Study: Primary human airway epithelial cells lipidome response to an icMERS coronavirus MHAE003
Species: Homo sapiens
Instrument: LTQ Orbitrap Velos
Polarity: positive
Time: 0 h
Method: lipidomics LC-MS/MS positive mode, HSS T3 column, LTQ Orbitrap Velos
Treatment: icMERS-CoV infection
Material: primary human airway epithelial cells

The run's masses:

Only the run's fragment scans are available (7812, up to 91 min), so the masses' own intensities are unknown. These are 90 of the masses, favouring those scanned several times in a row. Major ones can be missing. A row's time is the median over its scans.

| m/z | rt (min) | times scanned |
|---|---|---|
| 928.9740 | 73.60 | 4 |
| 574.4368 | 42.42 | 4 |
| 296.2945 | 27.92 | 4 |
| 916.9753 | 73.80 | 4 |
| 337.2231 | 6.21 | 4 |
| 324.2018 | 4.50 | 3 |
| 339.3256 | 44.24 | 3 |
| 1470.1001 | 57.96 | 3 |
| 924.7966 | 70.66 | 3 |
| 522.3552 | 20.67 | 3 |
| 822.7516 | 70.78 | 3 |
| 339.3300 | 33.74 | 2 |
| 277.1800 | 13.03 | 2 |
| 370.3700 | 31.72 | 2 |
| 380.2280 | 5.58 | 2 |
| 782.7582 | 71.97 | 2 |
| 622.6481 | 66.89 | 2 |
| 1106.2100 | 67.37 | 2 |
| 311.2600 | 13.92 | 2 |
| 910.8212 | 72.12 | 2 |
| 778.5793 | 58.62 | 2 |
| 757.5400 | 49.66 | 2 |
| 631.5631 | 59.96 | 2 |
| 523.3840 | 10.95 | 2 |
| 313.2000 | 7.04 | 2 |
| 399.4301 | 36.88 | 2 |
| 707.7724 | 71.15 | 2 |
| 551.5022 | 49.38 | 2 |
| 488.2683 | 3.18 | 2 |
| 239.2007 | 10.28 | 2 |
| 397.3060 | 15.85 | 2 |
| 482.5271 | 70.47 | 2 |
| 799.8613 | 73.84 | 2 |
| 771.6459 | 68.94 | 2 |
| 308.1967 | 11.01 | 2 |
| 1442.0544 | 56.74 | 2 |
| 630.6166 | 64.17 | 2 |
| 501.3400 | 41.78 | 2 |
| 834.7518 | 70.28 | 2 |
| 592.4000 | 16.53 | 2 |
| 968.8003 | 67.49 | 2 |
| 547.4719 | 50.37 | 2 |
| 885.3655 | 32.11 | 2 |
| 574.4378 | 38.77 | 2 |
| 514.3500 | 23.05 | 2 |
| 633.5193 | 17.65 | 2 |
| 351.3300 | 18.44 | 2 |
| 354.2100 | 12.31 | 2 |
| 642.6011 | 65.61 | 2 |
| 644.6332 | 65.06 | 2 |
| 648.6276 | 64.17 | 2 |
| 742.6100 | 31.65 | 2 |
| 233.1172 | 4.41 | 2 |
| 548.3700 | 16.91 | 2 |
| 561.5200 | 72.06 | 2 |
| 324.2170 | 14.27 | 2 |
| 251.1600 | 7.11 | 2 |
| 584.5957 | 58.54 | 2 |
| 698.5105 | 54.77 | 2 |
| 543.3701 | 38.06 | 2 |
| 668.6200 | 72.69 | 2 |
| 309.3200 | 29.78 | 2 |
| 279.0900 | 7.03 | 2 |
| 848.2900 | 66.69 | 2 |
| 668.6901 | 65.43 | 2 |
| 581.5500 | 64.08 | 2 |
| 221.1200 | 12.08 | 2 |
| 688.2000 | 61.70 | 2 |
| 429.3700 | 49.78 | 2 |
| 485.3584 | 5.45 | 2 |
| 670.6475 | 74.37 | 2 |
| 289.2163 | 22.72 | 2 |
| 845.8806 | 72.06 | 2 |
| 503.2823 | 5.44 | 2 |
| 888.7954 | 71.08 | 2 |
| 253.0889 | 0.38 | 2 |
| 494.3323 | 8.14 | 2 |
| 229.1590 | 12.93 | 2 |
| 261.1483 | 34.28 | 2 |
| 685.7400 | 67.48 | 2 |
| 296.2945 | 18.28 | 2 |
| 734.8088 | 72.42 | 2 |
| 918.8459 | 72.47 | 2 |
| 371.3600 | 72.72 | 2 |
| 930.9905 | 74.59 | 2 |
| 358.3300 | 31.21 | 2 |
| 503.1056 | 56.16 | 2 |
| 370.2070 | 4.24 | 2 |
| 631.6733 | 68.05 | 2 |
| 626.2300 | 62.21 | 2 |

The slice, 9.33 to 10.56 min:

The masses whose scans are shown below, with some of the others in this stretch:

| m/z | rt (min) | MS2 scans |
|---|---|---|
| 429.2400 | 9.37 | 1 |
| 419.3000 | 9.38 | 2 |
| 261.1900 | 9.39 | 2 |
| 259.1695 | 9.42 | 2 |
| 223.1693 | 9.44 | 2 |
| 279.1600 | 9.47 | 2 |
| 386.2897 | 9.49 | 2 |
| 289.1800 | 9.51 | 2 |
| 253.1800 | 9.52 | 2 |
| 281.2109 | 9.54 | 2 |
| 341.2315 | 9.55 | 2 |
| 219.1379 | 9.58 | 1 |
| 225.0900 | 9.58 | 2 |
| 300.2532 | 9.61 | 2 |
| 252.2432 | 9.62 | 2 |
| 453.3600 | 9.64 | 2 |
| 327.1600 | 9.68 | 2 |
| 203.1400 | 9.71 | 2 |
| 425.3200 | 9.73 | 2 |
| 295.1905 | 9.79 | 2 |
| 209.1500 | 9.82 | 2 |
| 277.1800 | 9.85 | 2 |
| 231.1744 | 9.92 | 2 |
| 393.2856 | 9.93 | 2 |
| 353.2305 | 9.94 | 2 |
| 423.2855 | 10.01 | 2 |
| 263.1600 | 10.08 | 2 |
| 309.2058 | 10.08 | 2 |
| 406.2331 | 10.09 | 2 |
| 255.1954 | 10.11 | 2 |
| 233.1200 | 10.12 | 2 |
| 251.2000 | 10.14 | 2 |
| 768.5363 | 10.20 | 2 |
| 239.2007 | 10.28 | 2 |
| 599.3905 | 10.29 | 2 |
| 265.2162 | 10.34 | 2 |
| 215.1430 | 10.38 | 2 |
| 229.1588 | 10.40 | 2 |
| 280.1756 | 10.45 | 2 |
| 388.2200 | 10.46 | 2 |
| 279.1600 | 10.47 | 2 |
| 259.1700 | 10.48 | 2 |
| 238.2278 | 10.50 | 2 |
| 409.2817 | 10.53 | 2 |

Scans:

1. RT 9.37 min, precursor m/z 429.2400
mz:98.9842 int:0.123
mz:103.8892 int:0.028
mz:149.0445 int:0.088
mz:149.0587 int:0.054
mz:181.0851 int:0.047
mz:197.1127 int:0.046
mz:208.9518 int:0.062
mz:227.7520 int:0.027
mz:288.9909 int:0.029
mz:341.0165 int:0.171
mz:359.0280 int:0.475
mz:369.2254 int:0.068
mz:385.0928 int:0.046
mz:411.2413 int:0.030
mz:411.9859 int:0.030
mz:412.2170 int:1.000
Reads as siloxane background ion. This scan alone may not settle the call. Confidence 0.93.

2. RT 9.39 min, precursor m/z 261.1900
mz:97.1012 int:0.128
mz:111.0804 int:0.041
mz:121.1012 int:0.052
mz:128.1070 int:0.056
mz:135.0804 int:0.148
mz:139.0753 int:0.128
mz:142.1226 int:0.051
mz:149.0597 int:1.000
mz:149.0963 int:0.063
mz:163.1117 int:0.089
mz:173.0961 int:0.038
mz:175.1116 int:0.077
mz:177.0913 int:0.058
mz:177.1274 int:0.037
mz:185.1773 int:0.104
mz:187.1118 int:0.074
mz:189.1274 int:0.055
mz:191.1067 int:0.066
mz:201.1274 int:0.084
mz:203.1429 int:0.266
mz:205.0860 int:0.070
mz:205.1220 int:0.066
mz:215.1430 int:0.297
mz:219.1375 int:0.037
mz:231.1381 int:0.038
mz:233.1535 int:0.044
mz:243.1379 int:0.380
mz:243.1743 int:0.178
Small ions: 97.1012 C7H13+.

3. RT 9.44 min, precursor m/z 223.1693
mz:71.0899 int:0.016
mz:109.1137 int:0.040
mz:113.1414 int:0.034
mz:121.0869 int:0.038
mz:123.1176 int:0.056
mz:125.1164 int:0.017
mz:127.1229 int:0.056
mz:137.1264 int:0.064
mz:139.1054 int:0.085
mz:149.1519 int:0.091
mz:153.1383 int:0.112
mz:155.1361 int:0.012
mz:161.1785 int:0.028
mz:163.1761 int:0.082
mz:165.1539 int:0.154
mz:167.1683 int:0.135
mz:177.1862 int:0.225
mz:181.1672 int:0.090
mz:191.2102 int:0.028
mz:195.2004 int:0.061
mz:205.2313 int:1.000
Ion formula C14H23O2+; adduct and structure open. This scan alone may not settle the call. Much of the strong signal is not assigned to this ion.

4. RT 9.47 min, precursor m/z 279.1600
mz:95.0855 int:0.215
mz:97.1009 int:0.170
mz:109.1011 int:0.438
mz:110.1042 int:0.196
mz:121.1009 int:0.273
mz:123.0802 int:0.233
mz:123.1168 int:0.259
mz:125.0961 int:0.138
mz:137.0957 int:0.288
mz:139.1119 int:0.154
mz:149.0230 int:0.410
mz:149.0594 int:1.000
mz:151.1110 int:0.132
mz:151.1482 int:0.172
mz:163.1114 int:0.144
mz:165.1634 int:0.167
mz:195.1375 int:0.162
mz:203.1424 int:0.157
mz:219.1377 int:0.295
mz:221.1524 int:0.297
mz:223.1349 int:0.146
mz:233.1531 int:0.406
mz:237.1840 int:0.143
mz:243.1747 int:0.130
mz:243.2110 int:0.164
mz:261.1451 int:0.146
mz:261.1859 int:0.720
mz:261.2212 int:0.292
Tentative composition C16H23O4+. This scan alone may not settle the call. Confidence 0.53.
Peaks:
- 95.0855 C7H11+
- 97.1009 C7H13+
- 109.1011 C8H13+
- 121.1009 C9H13+
- 123.0802 C8H11O+
- 123.1168 C9H15+
- 125.0961 C8H13O+
- 137.0957 C9H13O+
- 139.1119 C9H15O+
- 149.0230 C8H5O3+
- 149.0594 C9H9O2+
- 151.1110 C10H15O+
- 151.1482 C11H19+
- 163.1114 C11H15O+
- 165.1634 C12H21+
- 195.1375 C12H19O2+ loss of C4H4O2
- 203.1424 C14H19O+ loss of C2H4O3
- 219.1377 C14H19O2+ loss of C2H4O2
- 221.1524 C14H21O2+ loss of C2H2O2
- 233.1531 C15H21O2+ loss of CH2O2
Possible structures for C16H22O4 [M+H]+ (probability):
- Dibutyl phthalate, CCCCOC(=O)c1ccccc1C(=O)OCCCC: 0.14
- something else: 0.86

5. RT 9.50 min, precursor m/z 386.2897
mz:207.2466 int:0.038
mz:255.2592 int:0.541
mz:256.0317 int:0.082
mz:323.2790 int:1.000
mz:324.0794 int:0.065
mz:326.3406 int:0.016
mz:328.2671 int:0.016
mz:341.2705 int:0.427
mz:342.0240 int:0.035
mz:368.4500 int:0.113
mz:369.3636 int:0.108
Tentative composition C21H40NO5+.

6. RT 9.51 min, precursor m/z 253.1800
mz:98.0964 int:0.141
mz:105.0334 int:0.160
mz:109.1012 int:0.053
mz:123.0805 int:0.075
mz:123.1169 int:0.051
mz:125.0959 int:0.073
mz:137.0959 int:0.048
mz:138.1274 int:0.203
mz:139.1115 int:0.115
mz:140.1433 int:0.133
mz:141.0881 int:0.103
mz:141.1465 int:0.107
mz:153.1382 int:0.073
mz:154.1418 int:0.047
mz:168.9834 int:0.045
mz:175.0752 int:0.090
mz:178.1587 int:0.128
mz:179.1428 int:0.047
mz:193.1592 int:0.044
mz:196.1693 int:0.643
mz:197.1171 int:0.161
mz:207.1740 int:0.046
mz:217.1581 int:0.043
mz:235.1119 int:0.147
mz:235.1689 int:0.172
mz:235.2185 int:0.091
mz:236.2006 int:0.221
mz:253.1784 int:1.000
Tentative composition C15H25O3+. This spectrum alone may not be enough to confirm it.

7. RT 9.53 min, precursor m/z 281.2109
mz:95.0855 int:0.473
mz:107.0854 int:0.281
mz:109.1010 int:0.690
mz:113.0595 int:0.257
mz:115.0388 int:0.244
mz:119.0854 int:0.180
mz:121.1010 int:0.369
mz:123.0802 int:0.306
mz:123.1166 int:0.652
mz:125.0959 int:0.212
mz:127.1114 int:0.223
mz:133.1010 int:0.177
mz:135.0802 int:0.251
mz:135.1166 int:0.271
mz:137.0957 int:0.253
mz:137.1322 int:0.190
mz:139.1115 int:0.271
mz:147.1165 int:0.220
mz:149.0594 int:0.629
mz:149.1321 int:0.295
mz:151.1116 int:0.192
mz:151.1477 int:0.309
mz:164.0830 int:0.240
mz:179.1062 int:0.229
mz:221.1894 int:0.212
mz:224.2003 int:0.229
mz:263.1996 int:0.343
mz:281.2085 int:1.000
Losses from the precursor: H2O to 263.1996, C2H4O2 to 221.1894. Small ions: 151.1477 C11H19+, 149.1321 C11H17+, 147.1165 C11H15+, 137.1322 C10H17+, 135.1166 C10H15+, 133.1010 C10H13+, 123.1166 C9H15+, 121.1010 C9H13+, 119.0854 C9H11+, 115.0388 C5H7O3+, 109.1010 C8H13+, 107.0854 C8H11+, 95.0855 C7H11+.

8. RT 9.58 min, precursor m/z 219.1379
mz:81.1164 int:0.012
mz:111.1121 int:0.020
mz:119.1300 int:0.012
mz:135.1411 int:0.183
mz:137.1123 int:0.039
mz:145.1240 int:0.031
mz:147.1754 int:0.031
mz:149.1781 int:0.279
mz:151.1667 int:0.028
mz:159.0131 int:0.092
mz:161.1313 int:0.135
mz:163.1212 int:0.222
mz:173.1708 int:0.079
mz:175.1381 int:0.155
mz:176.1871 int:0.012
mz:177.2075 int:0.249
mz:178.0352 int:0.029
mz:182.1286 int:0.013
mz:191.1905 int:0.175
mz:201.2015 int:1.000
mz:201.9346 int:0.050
Ion formula C14H19O2+; adduct and structure open. This scan alone may not settle the call. Much of the strong signal is not assigned to this ion.

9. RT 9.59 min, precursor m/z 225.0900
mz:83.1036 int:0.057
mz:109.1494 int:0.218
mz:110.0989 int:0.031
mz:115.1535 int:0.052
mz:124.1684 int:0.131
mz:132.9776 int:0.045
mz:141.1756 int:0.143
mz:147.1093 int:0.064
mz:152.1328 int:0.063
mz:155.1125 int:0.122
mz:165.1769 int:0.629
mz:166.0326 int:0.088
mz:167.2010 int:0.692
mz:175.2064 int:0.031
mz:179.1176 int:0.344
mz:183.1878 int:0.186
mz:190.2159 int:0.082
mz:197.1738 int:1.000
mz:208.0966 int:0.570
Ion formula C15H13O2+; adduct and structure open. This scan alone may not settle the call. Much of the strong signal is not assigned to this ion.

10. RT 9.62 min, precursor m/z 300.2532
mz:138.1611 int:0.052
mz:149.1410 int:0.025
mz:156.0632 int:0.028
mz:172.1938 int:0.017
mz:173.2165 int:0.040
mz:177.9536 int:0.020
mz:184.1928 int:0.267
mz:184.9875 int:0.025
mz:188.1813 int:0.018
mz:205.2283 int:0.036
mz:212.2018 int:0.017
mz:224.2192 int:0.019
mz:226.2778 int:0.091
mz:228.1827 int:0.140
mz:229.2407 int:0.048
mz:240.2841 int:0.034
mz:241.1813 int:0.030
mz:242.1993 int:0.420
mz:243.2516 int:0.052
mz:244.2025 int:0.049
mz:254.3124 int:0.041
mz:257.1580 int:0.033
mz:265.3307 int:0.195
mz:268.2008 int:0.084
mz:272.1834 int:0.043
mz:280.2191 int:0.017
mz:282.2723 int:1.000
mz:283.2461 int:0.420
Tentative composition C17H34NO3+. Much of the strong signal is not assigned to this ion.

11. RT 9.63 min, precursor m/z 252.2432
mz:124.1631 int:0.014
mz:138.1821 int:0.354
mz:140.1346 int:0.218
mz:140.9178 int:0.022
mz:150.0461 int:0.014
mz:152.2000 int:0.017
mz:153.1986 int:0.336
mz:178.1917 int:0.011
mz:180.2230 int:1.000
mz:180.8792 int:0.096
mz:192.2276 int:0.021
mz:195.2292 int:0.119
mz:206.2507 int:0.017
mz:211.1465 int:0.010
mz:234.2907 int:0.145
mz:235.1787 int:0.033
Ion formula C15H30N3+; adduct and structure open. This scan alone may not settle the call. Much of the strong signal is not assigned to this ion.

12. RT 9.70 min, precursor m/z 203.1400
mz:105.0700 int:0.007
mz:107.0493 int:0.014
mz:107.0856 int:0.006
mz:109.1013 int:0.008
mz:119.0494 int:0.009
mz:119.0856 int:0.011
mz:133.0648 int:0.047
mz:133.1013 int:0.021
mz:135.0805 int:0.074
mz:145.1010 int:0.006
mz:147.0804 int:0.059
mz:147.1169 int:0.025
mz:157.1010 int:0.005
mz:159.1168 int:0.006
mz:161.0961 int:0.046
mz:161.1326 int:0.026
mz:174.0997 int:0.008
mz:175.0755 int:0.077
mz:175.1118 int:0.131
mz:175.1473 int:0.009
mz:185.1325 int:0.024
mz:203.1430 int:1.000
Likely formula C14H18O ([M+H]+, ion C14H19O+). Confidence 0.79.
Peaks:
- 105.0700 C8H9+ loss of C6H10O
- 107.0493 C7H7O+ loss of C7H12
- 107.0856 C8H11+ loss of C6H8O
- 109.1013 C8H13+ loss of C6H6O
- 119.0494 C8H7O+ loss of C6H12
- 119.0856 C9H11+ loss of C5H8O
- 133.0648 C9H9O+ loss of C5H10
- 133.1013 C10H13+ loss of C4H6O
- 135.0805 C9H11O+ loss of C5H8
- 145.1010 C11H13+ loss of C3H6O
- 147.0804 C10H11O+ loss of C4H8
- 147.1169 C11H15+ loss of C3H4O
- 157.1010 C12H13+ loss of C2H6O
- 159.1168 C12H15+ loss of C2H4O
- 161.0961 C11H13O+ loss of C3H6
- 161.1326 C12H17+ loss of C2H2O
- 175.1118 C12H15O+ loss of C2H4
- 175.1473 C13H19+ loss of CO
- 185.1325 C14H17+ loss of H2O
- 203.1430 C14H19O+ precursor

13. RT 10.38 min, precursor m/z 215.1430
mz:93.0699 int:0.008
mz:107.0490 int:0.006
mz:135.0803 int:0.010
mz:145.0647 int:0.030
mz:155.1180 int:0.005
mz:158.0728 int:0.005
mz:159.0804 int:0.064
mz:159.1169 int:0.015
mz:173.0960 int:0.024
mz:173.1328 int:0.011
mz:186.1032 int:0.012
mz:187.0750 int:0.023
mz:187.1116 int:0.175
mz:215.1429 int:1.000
Ion formula C15H19O+; adduct and structure open. Confidence 1.00.
Peaks:
- 93.0699 C7H9+
- 135.0803 C9H11O+ loss of C6H8
- 145.0647 C10H9O+ loss of C5H10
- 159.0804 C11H11O+ loss of C4H8
- 159.1169 C12H15+ loss of C3H4O
- 173.0960 C12H13O+ loss of C3H6
- 173.1328 C13H17+ loss of C2H2O
- 187.1116 C13H15O+ loss of C2H4
- 215.1429 C15H19O+ precursor

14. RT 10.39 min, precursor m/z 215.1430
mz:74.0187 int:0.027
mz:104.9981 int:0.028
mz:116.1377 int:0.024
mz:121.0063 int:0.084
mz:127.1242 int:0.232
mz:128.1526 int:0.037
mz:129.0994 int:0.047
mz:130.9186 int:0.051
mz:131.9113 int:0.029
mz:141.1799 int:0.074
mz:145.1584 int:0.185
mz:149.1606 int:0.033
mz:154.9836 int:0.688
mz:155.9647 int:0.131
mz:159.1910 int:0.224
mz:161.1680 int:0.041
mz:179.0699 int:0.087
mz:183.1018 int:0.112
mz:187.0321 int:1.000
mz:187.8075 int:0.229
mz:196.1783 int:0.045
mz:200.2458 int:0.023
Ion formula C15H19O+; adduct and structure open. This scan alone may not settle the call. Much of the strong signal is not assigned to this ion.

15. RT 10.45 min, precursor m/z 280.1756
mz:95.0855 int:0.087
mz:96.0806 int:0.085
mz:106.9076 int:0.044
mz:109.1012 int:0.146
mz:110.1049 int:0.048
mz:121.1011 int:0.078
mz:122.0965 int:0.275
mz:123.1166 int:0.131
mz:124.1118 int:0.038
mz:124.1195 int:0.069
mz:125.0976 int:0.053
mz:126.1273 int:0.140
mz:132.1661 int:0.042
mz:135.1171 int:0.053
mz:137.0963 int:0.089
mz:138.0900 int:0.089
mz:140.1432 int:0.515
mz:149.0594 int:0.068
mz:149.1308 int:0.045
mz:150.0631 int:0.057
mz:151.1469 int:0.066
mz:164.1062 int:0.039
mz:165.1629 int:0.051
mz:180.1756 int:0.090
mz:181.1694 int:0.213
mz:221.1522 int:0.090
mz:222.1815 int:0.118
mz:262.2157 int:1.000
Small ions: 140.1432 C9H18N+, 126.1273 C8H16N+.

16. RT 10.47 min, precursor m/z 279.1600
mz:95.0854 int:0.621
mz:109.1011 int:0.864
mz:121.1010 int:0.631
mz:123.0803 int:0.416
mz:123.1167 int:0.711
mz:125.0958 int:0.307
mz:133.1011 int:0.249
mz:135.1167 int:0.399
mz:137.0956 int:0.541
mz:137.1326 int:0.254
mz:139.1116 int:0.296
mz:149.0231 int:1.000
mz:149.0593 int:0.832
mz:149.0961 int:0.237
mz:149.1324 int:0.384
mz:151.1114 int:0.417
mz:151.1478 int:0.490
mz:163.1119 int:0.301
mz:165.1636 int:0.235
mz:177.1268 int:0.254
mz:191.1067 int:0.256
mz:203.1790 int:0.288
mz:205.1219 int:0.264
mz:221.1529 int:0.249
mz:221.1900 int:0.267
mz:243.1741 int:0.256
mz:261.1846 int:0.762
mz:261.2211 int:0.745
Tentative composition C16H23O4+. Confidence 0.86.
Peaks:
- 95.0854 C7H11+
- 109.1011 C8H13+
- 121.1010 C9H13+
- 123.0803 C8H11O+
- 123.1167 C9H15+
- 125.0958 C8H13O+
- 133.1011 C10H13+
- 135.1167 C10H15+
- 137.0956 C9H13O+
- 137.1326 C10H17+
- 139.1116 C9H15O+
- 149.0231 C8H5O3+
- 149.0593 C9H9O2+
- 149.0961 C10H13O+
- 149.1324 C11H17+
- 151.1114 C10H15O+
- 151.1478 C11H19+
- 163.1119 C11H15O+
- 165.1636 C12H21+
- 177.1268 C12H17O+
- 191.1067 C12H15O2+ loss of C4H8O2
- 205.1219 C13H17O2+ loss of C3H6O2
- 221.1529 C14H21O2+ loss of C2H2O2

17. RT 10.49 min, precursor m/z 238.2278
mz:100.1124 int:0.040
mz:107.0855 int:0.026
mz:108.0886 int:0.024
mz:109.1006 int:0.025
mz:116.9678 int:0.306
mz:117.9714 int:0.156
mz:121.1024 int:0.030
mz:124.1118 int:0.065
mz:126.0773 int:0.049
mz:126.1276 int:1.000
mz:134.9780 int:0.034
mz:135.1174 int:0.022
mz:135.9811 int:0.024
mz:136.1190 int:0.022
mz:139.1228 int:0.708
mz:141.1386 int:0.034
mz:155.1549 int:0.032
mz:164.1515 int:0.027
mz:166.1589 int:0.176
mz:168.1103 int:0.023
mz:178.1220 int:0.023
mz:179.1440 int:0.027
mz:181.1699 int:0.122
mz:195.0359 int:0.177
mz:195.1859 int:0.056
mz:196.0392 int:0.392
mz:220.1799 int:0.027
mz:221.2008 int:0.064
Tentative composition C14H28N3+. Confidence 0.51.
Peaks:
- 124.1118 C8H14N+
- 126.1276 C8H16N+
- 139.1228 C8H15N2+ loss of C6H13N
- 166.1589 C11H20N+ loss of C3H8N2
- 181.1699 C11H21N2+ loss of C3H7N
- 195.1859 C12H23N2+ loss of C2H5N
- 221.2008 C14H25N2+ loss of NH3

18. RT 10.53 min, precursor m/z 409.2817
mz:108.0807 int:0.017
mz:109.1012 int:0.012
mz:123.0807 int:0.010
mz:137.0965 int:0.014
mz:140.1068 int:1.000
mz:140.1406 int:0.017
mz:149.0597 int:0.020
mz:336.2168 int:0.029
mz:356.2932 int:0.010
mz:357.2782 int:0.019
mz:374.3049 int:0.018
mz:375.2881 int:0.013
Ranked ion formulas (unconfirmed): C26H37N2O2+ 0.11.

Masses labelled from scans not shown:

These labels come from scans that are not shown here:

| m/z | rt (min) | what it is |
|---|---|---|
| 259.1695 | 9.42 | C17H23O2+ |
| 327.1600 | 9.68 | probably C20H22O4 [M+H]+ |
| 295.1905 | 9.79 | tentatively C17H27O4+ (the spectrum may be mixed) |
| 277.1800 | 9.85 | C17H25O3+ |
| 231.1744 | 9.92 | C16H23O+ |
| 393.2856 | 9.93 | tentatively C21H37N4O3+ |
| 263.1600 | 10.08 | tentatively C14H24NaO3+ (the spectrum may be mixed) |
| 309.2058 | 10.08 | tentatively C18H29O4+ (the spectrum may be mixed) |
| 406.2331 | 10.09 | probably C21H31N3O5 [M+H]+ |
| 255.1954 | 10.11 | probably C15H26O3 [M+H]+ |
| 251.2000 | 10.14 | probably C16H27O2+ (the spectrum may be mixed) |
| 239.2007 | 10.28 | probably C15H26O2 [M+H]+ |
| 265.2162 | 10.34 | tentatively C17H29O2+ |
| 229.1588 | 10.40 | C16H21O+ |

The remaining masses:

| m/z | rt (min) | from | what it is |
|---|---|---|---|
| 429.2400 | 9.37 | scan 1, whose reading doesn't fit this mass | unassigned |
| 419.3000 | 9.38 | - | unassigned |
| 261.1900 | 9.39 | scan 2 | unassigned |
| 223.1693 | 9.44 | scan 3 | probably C14H23O2+ (the spectrum may be mixed) |
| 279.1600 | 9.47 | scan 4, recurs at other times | tentatively C16H23O4+ (perhaps background, or a peak's tail) |
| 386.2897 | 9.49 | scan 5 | tentatively C21H40NO5+ |
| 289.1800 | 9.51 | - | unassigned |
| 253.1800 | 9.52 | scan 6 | tentatively C15H25O3+ |
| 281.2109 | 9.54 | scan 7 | unassigned |
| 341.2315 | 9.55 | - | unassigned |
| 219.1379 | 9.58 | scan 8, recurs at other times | probably C14H19O2+ (the spectrum may be mixed) (perhaps background, or a peak's tail) |
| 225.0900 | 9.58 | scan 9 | probably C15H13O2+ (the spectrum may be mixed) |
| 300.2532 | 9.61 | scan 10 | tentatively C17H34NO3+ (the spectrum may be mixed) |
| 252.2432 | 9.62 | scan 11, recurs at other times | probably C15H30N3+ (the spectrum may be mixed) (perhaps background, or a peak's tail) |
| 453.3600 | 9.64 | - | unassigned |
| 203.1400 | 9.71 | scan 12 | probably C14H18O [M+H]+ |
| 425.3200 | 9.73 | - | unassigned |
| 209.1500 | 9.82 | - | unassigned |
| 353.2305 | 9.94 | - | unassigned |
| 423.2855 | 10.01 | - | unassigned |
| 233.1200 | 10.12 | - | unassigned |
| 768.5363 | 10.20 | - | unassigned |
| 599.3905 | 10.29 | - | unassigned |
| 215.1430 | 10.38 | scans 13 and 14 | C15H19O+ |
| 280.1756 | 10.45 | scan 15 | unassigned |
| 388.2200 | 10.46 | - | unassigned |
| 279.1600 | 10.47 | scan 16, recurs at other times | tentatively C16H23O4+ (perhaps background, or a peak's tail) |
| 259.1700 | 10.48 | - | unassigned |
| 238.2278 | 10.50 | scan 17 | tentatively C14H28N3+ |
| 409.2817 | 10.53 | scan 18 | unassigned |